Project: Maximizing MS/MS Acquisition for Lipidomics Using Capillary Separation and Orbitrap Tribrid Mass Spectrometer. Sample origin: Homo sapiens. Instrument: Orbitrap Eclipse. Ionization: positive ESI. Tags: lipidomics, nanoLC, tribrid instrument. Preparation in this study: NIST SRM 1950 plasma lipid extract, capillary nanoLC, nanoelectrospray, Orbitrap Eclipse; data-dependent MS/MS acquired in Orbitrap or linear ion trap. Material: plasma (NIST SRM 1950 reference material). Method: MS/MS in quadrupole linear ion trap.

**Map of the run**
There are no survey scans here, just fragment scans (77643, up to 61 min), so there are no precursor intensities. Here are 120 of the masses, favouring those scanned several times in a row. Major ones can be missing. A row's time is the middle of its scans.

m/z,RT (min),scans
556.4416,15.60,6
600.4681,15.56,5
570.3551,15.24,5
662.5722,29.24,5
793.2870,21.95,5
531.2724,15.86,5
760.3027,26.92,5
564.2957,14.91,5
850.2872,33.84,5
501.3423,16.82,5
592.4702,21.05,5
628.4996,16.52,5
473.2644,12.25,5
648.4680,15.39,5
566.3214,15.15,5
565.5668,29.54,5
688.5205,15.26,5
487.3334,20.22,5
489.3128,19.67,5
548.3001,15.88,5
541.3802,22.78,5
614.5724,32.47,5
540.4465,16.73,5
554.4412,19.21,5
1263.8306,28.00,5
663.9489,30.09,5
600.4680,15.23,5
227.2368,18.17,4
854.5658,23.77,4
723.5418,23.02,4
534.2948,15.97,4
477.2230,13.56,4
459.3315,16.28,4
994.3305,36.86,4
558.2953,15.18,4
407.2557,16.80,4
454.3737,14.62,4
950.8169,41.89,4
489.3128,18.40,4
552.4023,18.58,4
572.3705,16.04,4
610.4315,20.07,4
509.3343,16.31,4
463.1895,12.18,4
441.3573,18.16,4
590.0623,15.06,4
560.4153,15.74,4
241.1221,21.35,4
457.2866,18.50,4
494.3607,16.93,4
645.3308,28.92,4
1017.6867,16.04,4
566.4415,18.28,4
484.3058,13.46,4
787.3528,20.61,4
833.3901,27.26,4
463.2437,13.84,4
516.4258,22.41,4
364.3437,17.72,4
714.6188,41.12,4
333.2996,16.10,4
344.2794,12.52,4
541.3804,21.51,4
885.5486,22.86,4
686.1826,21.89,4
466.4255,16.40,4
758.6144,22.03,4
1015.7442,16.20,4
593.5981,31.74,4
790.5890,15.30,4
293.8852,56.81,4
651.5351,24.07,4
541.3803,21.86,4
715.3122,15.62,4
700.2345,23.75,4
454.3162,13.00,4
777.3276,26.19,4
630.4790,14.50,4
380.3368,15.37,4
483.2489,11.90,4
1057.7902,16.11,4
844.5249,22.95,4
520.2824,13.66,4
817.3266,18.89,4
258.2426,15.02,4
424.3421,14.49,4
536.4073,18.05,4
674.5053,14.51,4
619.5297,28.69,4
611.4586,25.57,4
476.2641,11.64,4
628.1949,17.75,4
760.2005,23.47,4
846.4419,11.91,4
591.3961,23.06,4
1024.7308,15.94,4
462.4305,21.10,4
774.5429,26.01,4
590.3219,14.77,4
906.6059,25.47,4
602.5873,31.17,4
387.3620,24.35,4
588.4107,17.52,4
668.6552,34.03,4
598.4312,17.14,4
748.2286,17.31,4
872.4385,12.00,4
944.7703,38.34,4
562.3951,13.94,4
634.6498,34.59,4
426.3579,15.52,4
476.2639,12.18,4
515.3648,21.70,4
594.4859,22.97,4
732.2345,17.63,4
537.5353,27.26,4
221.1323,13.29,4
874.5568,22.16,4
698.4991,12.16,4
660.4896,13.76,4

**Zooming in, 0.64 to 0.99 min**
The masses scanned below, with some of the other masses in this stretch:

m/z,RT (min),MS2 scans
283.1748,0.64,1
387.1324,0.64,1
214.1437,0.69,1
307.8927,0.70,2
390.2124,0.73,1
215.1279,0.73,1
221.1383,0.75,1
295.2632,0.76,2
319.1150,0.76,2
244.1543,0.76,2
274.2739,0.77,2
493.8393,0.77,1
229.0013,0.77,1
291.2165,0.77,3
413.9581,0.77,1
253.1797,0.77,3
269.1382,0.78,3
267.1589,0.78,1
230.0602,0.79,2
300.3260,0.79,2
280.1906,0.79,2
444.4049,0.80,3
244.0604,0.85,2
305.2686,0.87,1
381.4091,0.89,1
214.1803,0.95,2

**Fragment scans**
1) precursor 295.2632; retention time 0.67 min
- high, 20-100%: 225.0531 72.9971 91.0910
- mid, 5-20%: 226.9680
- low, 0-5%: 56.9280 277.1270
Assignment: Likely siloxane background ion. A better scan would help confirm this. (p = 0.93)

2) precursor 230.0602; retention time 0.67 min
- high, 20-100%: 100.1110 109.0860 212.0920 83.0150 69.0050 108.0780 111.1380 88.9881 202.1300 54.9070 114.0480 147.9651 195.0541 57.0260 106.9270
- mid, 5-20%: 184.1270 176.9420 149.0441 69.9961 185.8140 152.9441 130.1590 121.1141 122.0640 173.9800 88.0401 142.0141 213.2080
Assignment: No confident formula. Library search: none.

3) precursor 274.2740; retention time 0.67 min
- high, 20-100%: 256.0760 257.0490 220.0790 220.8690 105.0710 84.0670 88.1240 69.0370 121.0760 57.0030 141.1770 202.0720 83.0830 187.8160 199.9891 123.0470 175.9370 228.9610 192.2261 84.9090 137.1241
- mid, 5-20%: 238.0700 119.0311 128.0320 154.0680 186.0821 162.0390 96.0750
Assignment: Best ion formula, uncertain: C16H36NO2+.

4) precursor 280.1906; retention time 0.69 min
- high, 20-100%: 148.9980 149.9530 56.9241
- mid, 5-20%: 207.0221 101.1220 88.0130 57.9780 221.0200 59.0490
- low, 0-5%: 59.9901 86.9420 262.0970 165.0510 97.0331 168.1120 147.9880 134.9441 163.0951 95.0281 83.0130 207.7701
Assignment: Best ion formula, uncertain: C16H26NO3+. Some main peaks are unassigned, so the spectrum may be mixed.

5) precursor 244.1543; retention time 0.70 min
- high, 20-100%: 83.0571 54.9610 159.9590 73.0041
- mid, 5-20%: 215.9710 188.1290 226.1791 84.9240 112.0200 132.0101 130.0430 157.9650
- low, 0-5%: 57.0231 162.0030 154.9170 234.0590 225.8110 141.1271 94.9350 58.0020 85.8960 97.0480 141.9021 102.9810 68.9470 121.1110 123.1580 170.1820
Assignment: Best ion formula, uncertain: C12H22NO4+. Some main peaks are unassigned, so the spectrum may be mixed.

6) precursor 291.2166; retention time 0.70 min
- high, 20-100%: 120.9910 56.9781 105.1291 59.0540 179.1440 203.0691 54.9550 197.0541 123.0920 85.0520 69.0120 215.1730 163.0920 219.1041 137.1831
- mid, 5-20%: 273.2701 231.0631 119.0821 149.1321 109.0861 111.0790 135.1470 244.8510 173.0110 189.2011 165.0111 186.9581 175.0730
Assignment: No confident formula. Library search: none.

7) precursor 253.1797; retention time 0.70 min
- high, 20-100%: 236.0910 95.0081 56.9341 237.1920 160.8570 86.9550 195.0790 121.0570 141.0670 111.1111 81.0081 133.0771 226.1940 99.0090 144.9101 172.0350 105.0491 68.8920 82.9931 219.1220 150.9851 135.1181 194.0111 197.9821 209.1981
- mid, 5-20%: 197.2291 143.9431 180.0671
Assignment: Best ion formula, uncertain: C15H25O3+. Some main peaks are unassigned, so the spectrum may be mixed.

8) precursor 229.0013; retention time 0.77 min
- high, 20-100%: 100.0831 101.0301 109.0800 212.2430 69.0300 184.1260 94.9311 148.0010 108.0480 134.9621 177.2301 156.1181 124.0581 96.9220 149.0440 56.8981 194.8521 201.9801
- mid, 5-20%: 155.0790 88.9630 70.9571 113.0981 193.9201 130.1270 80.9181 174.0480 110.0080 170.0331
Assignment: Neutral losses: SO3 to 149.0440. No confident formula. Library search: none.

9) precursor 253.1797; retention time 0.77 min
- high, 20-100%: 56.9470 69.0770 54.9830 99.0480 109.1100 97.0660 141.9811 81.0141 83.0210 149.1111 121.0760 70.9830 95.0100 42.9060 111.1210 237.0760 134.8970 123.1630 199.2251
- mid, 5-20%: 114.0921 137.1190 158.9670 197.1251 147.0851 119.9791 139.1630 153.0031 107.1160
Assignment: Best ion formula, uncertain: C15H25O3+. Another ion of the same compound would help confirm this. Some main peaks are unassigned, so the spectrum may be mixed.

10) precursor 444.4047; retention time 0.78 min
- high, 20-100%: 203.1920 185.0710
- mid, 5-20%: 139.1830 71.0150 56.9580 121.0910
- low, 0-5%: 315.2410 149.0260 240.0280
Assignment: Best ion formula, uncertain: C26H54NO4+. Some main peaks are unassigned, so the spectrum may be mixed.

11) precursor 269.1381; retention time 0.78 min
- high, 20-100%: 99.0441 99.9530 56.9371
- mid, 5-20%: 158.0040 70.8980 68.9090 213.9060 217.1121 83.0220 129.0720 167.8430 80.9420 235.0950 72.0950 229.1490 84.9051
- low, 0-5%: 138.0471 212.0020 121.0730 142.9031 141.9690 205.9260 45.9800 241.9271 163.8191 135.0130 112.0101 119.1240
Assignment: Best ion formula, uncertain: C14H21O5+. (p = 0.57).
Peaks: m/z 99.0441 C5H7O2+; m/z 235.0950 C13H15O4+

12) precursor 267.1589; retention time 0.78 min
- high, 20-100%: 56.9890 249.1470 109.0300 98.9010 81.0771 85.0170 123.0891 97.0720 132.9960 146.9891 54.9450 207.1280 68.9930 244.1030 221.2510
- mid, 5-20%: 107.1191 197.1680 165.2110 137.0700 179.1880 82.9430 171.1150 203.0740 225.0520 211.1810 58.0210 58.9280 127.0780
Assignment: Best ion formula, uncertain: C15H23O4+. Some main peaks are unassigned, so the spectrum may be mixed.

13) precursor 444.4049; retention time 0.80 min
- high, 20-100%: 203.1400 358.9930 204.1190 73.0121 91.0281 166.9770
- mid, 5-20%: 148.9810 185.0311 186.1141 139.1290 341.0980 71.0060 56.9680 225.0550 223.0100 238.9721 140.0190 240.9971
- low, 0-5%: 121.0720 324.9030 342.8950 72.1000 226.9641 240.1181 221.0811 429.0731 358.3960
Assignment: Best ion formula, uncertain: C26H54NO4+. A better scan would help confirm this. Some main peaks are unassigned, so the spectrum may be mixed.

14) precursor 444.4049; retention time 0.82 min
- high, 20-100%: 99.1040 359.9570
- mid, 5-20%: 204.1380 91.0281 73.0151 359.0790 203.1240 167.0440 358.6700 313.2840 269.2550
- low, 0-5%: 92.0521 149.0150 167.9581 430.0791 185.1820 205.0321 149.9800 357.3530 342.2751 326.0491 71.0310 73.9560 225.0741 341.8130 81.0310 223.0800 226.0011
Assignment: Best ion formula, uncertain: C26H54NO4+. (p = 0.79)

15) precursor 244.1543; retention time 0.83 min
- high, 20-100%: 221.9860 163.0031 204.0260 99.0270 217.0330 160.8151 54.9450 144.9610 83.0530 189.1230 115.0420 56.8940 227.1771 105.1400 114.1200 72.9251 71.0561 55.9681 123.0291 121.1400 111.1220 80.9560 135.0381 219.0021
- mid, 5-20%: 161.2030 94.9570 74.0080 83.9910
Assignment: Best ion formula, uncertain: C12H22NO4+. Some main peaks are unassigned, so the spectrum may be mixed.

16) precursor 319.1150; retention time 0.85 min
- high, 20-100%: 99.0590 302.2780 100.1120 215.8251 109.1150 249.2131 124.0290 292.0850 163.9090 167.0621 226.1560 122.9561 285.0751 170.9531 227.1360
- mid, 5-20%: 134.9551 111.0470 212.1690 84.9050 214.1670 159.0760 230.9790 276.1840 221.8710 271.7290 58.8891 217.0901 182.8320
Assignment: No confident formula. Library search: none.

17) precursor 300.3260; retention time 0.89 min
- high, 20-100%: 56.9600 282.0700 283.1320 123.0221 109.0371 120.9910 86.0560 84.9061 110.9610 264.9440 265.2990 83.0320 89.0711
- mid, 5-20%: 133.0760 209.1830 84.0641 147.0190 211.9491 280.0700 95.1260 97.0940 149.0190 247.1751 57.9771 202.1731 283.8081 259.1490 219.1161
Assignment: No confident formula. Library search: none.

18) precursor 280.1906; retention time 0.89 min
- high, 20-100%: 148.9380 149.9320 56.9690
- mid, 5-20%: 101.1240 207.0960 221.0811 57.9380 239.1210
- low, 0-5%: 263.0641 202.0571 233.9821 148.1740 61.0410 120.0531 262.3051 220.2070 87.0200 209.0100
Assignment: Best ion formula, uncertain: C16H26NO3+. A better scan would help confirm this. Some main peaks are unassigned, so the spectrum may be mixed.

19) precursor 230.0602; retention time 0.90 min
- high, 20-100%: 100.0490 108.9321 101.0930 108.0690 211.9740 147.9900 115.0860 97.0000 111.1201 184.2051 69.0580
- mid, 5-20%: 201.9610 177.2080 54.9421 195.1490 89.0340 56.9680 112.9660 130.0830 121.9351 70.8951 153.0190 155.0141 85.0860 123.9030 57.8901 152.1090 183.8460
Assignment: No confident formula. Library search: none.

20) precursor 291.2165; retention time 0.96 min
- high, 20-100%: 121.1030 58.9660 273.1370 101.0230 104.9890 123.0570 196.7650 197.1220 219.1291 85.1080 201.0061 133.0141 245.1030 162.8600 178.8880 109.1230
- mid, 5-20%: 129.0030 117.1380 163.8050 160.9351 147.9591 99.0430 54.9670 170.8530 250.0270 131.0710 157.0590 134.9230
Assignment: No confident formula. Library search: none.

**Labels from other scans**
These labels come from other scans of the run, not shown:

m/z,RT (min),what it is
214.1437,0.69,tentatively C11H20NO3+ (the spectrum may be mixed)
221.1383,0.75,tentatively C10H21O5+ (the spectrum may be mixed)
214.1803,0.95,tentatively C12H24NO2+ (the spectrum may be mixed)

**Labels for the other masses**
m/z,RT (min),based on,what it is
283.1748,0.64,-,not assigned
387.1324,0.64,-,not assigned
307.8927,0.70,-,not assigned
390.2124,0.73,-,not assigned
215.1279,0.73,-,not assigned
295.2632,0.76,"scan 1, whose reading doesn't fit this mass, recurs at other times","not assigned (perhaps background, or a peak's tail)"
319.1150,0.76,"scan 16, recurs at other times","not assigned (perhaps background, or a peak's tail)"
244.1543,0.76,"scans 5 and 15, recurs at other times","tentatively C12H22NO4+ (the spectrum may be mixed) (perhaps background, or a peak's tail)"
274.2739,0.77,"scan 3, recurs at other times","tentatively C16H36NO2+ (perhaps background, or a peak's tail)"
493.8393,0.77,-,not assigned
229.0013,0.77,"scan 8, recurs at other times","not assigned (perhaps background, or a peak's tail)"
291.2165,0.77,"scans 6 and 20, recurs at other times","not assigned (perhaps background, or a peak's tail)"
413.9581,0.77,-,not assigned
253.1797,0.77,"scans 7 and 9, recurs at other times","tentatively C15H25O3+ (the spectrum may be mixed) (perhaps background, or a peak's tail)"
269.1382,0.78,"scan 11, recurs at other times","tentatively C14H21O5+ (perhaps background, or a peak's tail)"
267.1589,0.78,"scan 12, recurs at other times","tentatively C15H23O4+ (the spectrum may be mixed) (perhaps background, or a peak's tail)"
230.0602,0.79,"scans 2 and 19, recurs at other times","not assigned (perhaps background, or a peak's tail)"
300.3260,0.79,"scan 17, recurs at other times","not assigned (perhaps background, or a peak's tail)"
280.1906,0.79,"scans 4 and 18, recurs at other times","tentatively C16H26NO3+ (the spectrum may be mixed) (perhaps background, or a peak's tail)"
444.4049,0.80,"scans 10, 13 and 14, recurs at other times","tentatively C26H54NO4+ (the spectrum may be mixed) (perhaps background, or a peak's tail)"
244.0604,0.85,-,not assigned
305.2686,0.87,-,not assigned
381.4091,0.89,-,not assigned